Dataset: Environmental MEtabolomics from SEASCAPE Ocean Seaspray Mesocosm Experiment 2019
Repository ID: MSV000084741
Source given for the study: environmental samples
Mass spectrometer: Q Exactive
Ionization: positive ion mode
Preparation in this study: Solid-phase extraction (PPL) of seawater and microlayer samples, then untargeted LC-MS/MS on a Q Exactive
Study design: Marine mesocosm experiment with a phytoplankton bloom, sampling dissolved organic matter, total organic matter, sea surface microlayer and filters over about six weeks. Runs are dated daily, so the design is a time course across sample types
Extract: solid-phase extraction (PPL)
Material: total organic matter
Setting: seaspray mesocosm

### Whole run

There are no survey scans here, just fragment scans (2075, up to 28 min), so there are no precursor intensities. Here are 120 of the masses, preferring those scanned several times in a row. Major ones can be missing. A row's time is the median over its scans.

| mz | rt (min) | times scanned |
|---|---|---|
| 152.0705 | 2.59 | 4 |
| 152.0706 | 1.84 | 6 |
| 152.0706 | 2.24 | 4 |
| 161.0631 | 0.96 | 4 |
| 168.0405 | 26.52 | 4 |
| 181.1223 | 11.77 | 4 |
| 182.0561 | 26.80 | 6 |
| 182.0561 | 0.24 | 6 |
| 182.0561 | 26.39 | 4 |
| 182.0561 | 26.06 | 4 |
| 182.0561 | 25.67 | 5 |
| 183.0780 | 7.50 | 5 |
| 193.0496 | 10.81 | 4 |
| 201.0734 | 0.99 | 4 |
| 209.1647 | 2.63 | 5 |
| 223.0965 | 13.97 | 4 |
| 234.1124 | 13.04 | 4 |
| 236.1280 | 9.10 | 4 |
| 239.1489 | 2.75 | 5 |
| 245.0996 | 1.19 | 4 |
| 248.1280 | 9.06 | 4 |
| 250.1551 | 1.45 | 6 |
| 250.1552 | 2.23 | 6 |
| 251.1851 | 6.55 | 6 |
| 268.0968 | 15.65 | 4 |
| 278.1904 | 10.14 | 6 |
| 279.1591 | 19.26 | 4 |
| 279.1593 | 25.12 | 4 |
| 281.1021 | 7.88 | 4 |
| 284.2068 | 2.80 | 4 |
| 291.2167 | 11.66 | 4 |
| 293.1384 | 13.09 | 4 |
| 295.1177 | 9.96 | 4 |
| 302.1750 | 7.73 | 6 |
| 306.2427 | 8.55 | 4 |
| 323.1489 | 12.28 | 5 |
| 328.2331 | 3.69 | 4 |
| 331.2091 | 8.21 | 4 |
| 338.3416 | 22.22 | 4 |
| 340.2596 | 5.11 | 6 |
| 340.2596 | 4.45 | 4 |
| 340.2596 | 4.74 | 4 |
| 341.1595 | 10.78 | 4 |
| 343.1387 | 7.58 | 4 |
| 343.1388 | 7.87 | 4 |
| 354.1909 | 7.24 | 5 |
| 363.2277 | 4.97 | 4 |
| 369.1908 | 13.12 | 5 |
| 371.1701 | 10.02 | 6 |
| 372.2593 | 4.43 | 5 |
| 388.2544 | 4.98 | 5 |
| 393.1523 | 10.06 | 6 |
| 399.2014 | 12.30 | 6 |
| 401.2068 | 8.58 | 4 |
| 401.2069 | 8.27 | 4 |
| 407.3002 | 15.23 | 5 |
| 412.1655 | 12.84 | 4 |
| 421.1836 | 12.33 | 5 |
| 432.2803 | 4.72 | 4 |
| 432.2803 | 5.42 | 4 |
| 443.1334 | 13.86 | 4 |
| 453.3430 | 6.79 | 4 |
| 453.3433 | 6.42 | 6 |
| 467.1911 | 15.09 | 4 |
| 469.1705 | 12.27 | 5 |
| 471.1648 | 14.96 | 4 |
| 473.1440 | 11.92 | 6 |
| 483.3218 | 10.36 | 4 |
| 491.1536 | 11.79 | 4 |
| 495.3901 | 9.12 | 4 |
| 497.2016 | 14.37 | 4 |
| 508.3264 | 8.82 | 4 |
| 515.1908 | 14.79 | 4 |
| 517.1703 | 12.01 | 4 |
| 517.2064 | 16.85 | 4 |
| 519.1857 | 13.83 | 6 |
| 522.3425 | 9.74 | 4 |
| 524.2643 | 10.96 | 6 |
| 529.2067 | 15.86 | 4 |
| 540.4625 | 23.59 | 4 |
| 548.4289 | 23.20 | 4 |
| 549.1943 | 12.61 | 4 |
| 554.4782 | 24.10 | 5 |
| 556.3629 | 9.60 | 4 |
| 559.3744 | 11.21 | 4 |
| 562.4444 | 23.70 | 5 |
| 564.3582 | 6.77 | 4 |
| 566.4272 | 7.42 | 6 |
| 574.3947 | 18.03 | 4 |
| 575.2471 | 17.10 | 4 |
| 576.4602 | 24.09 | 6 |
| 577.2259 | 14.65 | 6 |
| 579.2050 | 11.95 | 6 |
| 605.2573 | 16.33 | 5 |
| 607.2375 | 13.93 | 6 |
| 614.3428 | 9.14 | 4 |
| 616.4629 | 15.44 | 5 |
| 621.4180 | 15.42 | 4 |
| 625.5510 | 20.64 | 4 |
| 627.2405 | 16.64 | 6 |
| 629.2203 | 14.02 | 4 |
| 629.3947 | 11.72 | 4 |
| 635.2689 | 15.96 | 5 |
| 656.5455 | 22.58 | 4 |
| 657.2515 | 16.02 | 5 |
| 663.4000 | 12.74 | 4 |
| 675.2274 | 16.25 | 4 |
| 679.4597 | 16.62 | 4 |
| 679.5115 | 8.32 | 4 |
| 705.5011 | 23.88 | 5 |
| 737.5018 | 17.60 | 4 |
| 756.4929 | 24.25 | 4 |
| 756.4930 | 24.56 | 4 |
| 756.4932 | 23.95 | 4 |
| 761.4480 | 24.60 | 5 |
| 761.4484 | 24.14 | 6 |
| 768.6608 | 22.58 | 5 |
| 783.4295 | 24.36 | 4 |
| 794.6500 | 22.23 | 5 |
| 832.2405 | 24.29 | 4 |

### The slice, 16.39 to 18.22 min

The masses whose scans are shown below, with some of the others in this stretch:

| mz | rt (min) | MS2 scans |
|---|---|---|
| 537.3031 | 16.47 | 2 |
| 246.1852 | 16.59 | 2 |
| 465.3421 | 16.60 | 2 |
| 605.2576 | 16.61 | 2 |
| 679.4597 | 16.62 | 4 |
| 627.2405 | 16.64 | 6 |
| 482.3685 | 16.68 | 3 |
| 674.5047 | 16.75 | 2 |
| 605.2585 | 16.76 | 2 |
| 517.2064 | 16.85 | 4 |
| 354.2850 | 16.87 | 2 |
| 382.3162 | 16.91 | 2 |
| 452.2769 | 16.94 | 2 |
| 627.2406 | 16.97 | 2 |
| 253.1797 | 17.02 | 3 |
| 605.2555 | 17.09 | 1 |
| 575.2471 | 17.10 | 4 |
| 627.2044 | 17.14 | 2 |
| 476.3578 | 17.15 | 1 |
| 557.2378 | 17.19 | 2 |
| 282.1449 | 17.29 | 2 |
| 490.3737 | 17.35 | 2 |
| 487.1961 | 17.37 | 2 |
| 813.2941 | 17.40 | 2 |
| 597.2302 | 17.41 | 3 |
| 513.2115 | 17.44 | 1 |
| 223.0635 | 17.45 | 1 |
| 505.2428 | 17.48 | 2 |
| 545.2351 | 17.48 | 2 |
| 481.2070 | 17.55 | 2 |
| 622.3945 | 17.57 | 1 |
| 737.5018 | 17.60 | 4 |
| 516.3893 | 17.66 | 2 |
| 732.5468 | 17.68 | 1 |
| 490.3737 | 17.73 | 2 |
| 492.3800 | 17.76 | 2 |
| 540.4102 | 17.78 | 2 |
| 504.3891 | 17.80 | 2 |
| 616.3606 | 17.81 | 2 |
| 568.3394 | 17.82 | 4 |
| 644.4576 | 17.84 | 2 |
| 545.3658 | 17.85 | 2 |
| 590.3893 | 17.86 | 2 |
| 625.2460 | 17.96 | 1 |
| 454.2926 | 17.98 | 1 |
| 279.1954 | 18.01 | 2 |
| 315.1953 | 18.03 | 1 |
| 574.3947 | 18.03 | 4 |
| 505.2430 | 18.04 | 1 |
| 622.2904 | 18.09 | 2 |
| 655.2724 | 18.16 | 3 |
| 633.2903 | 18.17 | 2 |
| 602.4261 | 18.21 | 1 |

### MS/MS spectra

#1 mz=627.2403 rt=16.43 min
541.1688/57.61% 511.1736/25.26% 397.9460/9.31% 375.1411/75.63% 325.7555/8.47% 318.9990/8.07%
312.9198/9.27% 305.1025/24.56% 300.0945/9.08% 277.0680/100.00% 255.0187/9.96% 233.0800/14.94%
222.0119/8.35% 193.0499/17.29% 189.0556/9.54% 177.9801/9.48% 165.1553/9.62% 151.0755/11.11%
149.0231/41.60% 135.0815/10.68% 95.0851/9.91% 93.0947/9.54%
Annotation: Likely formula C31H40O12 ([M+Na]+, ion C31H40NaO12+).
Peaks: 375.1411: C18H24NaO7+; 305.1025: C16H17O6+; 277.0680: C12H14NaO6+; 233.0800: C13H13O4+; 193.0499: C10H9O4+; 151.0755: C9H11O2+; 149.0231: C8H5O3+; 95.0851: C7H11+

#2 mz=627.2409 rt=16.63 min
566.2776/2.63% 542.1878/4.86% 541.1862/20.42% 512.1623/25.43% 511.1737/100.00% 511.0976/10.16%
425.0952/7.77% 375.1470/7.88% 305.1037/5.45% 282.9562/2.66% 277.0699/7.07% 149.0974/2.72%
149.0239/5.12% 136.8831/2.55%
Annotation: Likely formula C31H40O12 ([M+Na]+, ion C31H40NaO12+). A better scan would help confirm this.
Peaks: 277.0699: C14H13O6+; 149.0239: C8H5O3+

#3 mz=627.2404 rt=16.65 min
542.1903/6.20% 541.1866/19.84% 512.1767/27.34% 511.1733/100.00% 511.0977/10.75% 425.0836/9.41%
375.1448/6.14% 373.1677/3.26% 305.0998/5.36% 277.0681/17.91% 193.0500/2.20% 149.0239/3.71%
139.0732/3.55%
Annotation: Likely formula C31H40O12 ([M+Na]+, ion C31H40NaO12+). A better scan would help confirm this.
Peaks: 425.0836: C20H18NaO9+; 305.0998: C14H18NaO6+; 277.0681: C12H14NaO6+

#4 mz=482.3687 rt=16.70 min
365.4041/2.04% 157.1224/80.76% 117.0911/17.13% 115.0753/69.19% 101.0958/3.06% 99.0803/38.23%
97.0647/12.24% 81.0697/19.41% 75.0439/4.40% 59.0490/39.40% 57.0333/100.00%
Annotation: Likely formula C24H48O8 ([M+NH4]+, ion C24H52NO8+). Class: Organooxygen compounds.
Peaks: 157.1224: C9H17O2+; 117.0911: C6H13O2+; 115.0753: C6H11O2+; 99.0803: C6H11O+; 97.0647: C6H9O+; 81.0697: C6H9+; 75.0439: C3H7O2+; 59.0490: C3H7O+; 57.0333: C3H5O+
Ranked candidates for C24H48O8 [M+NH4]+: C=CCOCC(C)OCC(C)OCC(C)OCC(C)OCC(C)OCC(C)OCC(C)O (in silico), p=0.22; none of these, p=0.78

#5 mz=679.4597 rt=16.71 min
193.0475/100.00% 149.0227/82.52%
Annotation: [M+Na]+ of C33H68O12, probably PPG (11), CC(O)COC(C)COC(C)COC(C)COC(C)COC(C)COC(C)COC(C)COC(C)COC(C)COC(C)CO. Another ion of the same compound would help confirm this.
Peaks: 149.0227: C8H5O3+

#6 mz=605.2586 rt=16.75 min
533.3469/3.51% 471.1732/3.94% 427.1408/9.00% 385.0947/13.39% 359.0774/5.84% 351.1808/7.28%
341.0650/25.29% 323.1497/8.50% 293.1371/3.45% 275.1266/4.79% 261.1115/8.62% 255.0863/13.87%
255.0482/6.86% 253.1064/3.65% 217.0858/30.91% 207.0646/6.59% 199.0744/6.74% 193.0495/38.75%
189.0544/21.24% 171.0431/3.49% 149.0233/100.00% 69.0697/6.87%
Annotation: Likely formula C31H40O12 ([M+H]+, ion C31H41O12+).
Peaks: 351.1808: C19H27O6+; 341.0650: C18H13O7+; 323.1497: C17H23O6+; 261.1115: C15H17O4+; 255.0863: C12H15O6+; 217.0858: C13H13O3+; 207.0646: C11H11O4+; 199.0744: C13H11O2+; 193.0495: C10H9O4+; 189.0544: C11H9O3+; 149.0233: C8H5O3+; 69.0697: C5H9+

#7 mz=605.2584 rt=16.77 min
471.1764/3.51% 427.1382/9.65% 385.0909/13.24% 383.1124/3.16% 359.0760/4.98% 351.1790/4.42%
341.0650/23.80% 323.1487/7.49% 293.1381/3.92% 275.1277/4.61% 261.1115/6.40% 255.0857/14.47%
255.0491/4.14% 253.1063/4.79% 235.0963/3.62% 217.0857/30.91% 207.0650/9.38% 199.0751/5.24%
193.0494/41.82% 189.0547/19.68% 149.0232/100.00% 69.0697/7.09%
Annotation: Likely formula C31H40O12 ([M+H]+, ion C31H41O12+).
Peaks: 427.1382: C23H23O8+; 385.0909: C20H17O8+; 359.0760: C18H15O8+; 351.1790: C19H27O6+; 341.0650: C18H13O7+; 323.1487: C17H23O6+; 275.1277: C16H19O4+; 261.1115: C15H17O4+; 255.0857: C12H15O6+; 255.0491: C11H11O7+; 253.1063: C13H17O5+; 217.0857: C13H13O3+; 207.0650: C11H11O4+; 199.0751: C13H11O2+; 193.0494: C10H9O4+; 189.0547: C11H9O3+; 149.0232: C8H5O3+; 69.0697: C5H9+

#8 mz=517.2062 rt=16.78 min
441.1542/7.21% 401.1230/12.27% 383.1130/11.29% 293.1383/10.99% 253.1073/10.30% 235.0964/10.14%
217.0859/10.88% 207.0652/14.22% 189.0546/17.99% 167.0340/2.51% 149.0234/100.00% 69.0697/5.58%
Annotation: Likely formula C27H32O10 ([M+H]+, ion C27H33O10+).
Peaks: 441.1542: C24H25O8+; 401.1230: C21H21O8+; 383.1130: C21H19O7+; 293.1383: C16H21O5+; 253.1073: C13H17O5+; 235.0964: C13H15O4+; 217.0859: C13H13O3+; 207.0652: C11H11O4+; 189.0546: C11H9O3+; 149.0234: C8H5O3+; 69.0697: C5H9+

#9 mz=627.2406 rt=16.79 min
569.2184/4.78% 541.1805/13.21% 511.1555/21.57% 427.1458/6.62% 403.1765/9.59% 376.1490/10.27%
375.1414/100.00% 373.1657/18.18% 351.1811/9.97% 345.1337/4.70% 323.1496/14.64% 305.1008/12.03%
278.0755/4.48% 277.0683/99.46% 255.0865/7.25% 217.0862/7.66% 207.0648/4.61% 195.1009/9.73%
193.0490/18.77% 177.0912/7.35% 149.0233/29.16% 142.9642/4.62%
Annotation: Likely formula C31H40O12 ([M+Na]+, ion C31H40NaO12+).
Peaks: 376.1490: C18H25NaO7+•; 375.1414: C18H24NaO7+; 345.1337: C19H21O6+; 323.1496: C17H23O6+; 305.1008: C16H17O6+; 277.0683: C12H14NaO6+; 255.0865: C12H15O6+; 217.0862: C13H13O3+; 207.0648: C11H11O4+; 195.1009: C11H15O3+; 193.0490: C10H9O4+; 177.0912: C11H13O2+; 149.0233: C8H5O3+

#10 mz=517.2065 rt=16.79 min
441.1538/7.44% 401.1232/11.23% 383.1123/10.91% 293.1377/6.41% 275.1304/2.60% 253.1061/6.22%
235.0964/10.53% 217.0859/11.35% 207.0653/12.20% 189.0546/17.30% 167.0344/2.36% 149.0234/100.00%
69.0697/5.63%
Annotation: Likely formula C27H32O10 ([M+H]+, ion C27H33O10+).
Peaks: 441.1538: C24H25O8+; 401.1232: C21H21O8+; 383.1123: C21H19O7+; 293.1377: C16H21O5+; 253.1061: C13H17O5+; 235.0964: C13H15O4+; 217.0859: C13H13O3+; 207.0653: C11H11O4+; 189.0546: C11H9O3+; 149.0234: C8H5O3+; 69.0697: C5H9+

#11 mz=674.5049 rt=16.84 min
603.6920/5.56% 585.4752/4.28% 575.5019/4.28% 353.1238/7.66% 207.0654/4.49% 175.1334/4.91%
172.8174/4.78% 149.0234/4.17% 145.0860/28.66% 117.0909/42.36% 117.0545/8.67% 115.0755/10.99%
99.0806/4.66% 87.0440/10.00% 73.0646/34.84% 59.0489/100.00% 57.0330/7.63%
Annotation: [M+NH4]+ of C33H68O12, probably PPG (11), CC(O)COC(C)COC(C)COC(C)COC(C)COC(C)COC(C)COC(C)COC(C)COC(C)COC(C)CO. Class: Organooxygen compounds.
Peaks: 207.0654: C11H11O4+; 175.1334: C9H19O3+; 149.0234: C8H5O3+; 145.0860: C7H13O3+; 117.0909: C6H13O2+; 117.0545: C5H9O3+; 115.0755: C6H11O2+; 99.0806: C6H11O+; 87.0440: C4H7O2+; 73.0646: C4H9O+; 59.0489: C3H7O+; 57.0330: C3H5O+
Ranked candidates for C33H68O12 [M+NH4]+: PPG (11), CC(O)COC(C)COC(C)COC(C)COC(C)COC(C)COC(C)COC(C)COC(C)COC(C)COC(C)CO, p=0.79; none of these, p=0.21

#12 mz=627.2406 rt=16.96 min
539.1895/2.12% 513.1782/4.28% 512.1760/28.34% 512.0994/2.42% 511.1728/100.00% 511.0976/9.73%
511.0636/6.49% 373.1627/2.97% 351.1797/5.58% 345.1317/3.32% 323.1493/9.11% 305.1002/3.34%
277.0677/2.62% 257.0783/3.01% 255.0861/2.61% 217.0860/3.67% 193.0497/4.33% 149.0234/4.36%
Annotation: Likely formula C31H40O12 ([M+Na]+, ion C31H40NaO12+). Class: Benzene and substituted derivatives.
Peaks: 351.1797: C19H27O6+; 323.1493: C17H23O6+; 193.0497: C10H9O4+; 149.0234: C8H5O3+

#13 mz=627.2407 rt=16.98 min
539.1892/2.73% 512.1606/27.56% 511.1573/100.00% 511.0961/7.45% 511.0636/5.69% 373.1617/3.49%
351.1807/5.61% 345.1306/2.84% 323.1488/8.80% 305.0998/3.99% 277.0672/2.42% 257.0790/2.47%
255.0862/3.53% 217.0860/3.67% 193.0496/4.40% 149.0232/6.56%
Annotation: Likely formula C31H40O12 ([M+Na]+, ion C31H40NaO12+). Class: Benzene and substituted derivatives.
Peaks: 511.1573: C25H28NaO10+; 351.1807: C19H27O6+; 323.1488: C17H23O6+; 193.0496: C10H9O4+; 149.0232: C8H5O3+

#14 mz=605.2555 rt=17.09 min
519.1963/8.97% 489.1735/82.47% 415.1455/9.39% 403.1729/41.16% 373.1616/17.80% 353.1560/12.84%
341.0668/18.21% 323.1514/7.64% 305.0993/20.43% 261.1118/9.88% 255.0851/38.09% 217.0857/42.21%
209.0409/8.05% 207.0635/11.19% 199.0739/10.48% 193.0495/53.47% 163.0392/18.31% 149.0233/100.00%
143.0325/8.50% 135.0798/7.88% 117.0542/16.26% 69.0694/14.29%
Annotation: Likely formula C29H42O12 ([M+Na]+, ion C29H42NaO12+).
Peaks: 489.1735: C23H30NaO10+; 403.1729: C20H28NaO7+; 373.1616: C19H26NaO6+; 353.1560: C16H26NaO7+; 305.0993: C14H18NaO6+; 261.1118: C15H17O4+; 217.0857: C13H13O3+; 207.0635: C9H12NaO4+; 199.0739: C11H12NaO2+; 193.0495: C10H9O4+; 163.0392: C9H7O3+; 149.0233: C8H5O3+; 135.0798: C9H11O+; 117.0542: C5H9O3+; 69.0694: C5H9+

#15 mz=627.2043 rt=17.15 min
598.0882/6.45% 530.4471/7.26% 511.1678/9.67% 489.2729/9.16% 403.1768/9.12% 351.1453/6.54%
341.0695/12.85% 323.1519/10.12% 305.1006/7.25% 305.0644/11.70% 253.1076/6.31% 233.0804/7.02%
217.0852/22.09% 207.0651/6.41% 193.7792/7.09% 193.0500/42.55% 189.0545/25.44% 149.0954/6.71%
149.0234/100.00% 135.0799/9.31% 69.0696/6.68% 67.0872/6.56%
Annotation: Likely formula C30H36O13 ([M+Na]+, ion C30H36NaO13+). Class: Carboxylic acids and derivatives. A better scan would help confirm this.
Peaks: 341.0695: C9H18NaO12+; 253.1076: C13H17O5+; 233.0804: C13H13O4+; 217.0852: C13H13O3+; 207.0651: C11H11O4+; 193.0500: C10H9O4+; 189.0545: C11H9O3+; 149.0954: C10H13O+; 149.0234: C8H5O3+; 135.0799: C9H11O+; 69.0696: C5H9+

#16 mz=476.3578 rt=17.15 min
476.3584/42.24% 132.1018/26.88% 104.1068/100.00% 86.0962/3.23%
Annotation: Tentative composition C25H50NO7+.
Peaks: 476.3584: precursor; 132.1018: C6H14NO2+; 104.1068: C5H14NO+

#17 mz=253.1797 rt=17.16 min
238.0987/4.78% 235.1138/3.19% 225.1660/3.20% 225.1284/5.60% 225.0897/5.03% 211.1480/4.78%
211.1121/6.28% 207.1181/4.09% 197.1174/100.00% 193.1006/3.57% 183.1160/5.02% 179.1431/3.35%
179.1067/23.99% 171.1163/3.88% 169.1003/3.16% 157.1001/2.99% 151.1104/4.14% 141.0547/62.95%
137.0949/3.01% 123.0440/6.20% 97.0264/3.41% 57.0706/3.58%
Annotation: Likely formula C15H24O3 ([M+H]+, ion C15H25O3+).
Peaks: 197.1174: C11H17O3+; 183.1160: C14H15+; 179.1067: C11H15O2+; 141.0547: C7H9O3+; 123.0440: C7H7O2+

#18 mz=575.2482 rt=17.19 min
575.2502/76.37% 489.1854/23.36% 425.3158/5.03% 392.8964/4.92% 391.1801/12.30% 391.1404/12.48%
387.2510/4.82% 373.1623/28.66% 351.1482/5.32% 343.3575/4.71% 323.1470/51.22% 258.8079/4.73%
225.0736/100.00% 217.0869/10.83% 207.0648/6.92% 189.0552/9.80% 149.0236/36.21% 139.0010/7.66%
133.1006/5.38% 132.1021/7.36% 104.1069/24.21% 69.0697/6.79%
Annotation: Small ions: 132.1021 C6H14NO2+, 104.1069 C5H14NO+, 69.0697 C5H9+. Formula: undetermined. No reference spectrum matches.

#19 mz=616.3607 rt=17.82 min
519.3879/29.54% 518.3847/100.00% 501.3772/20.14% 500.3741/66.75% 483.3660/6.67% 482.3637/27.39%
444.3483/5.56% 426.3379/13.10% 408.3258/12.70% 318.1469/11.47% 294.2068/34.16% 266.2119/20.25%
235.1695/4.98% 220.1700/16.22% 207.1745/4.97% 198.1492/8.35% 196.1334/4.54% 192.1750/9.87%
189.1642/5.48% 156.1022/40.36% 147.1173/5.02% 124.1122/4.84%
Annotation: Mass differences fit H3PO4 to 518.3847. Small ions: 156.1022 C8H14NO2+. Formula: undetermined. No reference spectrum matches.

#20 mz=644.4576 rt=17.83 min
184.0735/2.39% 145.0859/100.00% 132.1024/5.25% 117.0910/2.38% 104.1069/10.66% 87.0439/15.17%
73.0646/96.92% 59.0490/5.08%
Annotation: Likely formula C31H62O12 ([M+NH4]+, ion C31H66NO12+).
Peaks: 145.0859: C7H13O3+; 87.0439: C4H7O2+; 73.0646: C4H9O+; 59.0490: C3H7O+

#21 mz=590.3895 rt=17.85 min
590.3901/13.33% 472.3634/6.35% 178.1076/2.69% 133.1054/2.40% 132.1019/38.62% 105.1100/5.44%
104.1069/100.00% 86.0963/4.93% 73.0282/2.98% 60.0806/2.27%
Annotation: Small ions: 132.1019 C6H14NO2+, 104.1069 C5H14NO+. Formula candidates: C30H56NO10+, score 0.80. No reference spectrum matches.

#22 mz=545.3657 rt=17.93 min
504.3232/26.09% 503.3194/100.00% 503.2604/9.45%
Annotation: Likely formula C27H54O9 ([M+Na]+, ion C27H54NaO9+). Another ion of the same compound would help confirm this.
Peaks: 503.3194: C24H48NaO9+

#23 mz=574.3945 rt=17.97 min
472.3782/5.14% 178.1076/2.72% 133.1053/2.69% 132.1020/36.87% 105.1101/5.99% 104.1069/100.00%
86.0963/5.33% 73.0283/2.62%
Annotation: Likely formula C30H55NO9 ([M+H]+, ion C30H56NO9+). A better scan would help confirm this.
Peaks: 132.1020: C6H14NO2+; 104.1069: C5H14NO+; 86.0963: C5H12N+

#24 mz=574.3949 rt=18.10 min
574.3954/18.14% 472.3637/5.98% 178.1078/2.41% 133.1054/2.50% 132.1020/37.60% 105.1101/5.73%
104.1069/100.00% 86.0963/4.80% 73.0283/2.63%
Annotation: Formula candidates: C30H56NO9+, score 0.83. If C30H56NO9+: fragments: 472.3637 C26H50NO6+, 132.1020 C6H14NO2+, 104.1069 C5H14NO+, 86.0963 C5H12N+. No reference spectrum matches.

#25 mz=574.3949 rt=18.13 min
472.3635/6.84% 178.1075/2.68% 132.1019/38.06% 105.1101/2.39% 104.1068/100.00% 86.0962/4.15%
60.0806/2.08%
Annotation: Formula candidates: C30H56NO9+, score 0.85. If C30H56NO9+: assigned product ions: 472.3635 C26H50NO6+, 132.1019 C6H14NO2+, 104.1068 C5H14NO+, 86.0962 C5H12N+. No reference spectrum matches.

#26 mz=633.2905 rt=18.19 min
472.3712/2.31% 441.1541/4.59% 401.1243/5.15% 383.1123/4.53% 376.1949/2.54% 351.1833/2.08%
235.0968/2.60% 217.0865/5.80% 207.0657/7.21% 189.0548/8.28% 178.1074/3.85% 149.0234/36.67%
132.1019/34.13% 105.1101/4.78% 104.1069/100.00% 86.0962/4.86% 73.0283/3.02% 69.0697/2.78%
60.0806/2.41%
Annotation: Tentative composition C33H45O12+. Another ion of the same compound would help confirm this. Much of the strong signal is not assigned to this ion.

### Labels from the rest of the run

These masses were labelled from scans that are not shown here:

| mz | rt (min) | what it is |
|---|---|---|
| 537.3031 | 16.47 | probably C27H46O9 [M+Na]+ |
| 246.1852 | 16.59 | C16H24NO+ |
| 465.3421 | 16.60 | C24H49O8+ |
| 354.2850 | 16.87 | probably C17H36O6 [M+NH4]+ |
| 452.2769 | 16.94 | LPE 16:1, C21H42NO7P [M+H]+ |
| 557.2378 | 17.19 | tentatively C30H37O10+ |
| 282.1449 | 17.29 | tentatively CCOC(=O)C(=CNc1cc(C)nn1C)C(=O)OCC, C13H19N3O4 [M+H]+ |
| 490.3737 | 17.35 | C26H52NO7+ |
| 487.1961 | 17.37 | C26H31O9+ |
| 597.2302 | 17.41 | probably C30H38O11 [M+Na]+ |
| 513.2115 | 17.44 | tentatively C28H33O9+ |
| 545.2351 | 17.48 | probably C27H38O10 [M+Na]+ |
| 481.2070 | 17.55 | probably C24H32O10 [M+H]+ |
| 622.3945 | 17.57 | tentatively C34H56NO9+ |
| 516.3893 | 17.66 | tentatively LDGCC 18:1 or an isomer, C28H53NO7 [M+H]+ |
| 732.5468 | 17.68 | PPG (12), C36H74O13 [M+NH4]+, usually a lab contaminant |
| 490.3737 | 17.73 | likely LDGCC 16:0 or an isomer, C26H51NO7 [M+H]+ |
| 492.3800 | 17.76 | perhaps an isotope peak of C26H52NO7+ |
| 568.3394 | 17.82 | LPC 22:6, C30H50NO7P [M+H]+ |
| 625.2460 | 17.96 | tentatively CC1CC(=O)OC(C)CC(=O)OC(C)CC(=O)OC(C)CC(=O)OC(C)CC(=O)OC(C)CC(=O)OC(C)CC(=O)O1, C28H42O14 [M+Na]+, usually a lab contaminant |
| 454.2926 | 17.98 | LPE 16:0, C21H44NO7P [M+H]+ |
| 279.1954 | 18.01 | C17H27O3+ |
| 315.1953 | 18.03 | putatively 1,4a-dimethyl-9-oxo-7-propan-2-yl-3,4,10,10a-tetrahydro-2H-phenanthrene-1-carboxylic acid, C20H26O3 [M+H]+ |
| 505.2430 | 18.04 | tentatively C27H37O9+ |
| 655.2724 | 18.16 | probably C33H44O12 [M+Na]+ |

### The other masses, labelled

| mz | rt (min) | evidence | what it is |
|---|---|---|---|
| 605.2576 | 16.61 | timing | probably [M+H]+ of the molecule that gives 627.2405 (C31H40O12) |
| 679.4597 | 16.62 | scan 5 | likely PPG (11), C33H68O12 [M+Na]+, usually a lab contaminant |
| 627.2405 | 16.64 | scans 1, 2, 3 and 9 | probably C31H40O12 [M+Na]+ |
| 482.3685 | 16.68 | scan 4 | probably C24H48O8 [M+NH4]+ |
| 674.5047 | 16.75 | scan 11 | likely PPG (11), C33H68O12 [M+NH4]+, usually a lab contaminant |
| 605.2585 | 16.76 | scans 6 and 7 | probably C31H40O12 [M+H]+ |
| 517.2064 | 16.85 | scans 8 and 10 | probably C27H32O10 [M+H]+ |
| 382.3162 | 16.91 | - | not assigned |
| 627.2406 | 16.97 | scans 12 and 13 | probably C31H40O12 [M+Na]+ |
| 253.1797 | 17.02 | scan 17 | probably C15H24O3 [M+H]+ |
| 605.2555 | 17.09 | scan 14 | probably C29H42O12 [M+Na]+ |
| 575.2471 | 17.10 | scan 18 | not assigned |
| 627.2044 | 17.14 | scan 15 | probably C30H36O13 [M+Na]+ |
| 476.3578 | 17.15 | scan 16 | tentatively C25H50NO7+ |
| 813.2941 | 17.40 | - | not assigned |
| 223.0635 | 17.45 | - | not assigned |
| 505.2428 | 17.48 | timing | probably [M+H-H2O]+ of the molecule that gives 545.2351 (C27H38O10) |
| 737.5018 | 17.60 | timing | probably [M+Na]+ of the molecule that gives 732.5468 (PPG (12)), usually a lab contaminant |
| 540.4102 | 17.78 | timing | probably [M+NH4]+ of the molecule that gives 545.3658 (C27H54O9) |
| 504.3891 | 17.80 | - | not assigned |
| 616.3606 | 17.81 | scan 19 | not assigned |
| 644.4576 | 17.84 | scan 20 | probably C31H62O12 [M+NH4]+ |
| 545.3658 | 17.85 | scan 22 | probably C27H54O9 [M+Na]+ |
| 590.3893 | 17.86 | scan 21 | not assigned |
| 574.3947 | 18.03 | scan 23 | probably C30H55NO9 [M+H]+ |
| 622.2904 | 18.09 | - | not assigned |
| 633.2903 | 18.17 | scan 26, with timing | probably [M+H]+ of the molecule that gives 655.2724 (C33H44O12) |
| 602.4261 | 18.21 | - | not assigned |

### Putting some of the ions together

- At 16.64 min, 2 masses probably come from one molecule, C31H40O12: 627.2405 [M+Na]+ and 605.2576 [M+H]+.
- At 17.48 min, 2 masses probably come from one molecule, C27H38O10: 545.2351 [M+Na]+ and 505.2428 [M+H-H2O]+.
- At 17.68 min, 2 masses probably come from one molecule, PPG (12) (C36H74O13), usually a lab contaminant: 732.5468 [M+NH4]+ and 737.5018 [M+Na]+.
- At 17.85 min, 2 masses probably come from one molecule, C27H54O9: 545.3658 [M+Na]+ and 540.4102 [M+NH4]+.
- At 18.16 min, 2 masses probably come from one molecule, C33H44O12: 655.2724 [M+Na]+ and 633.2903 [M+H]+.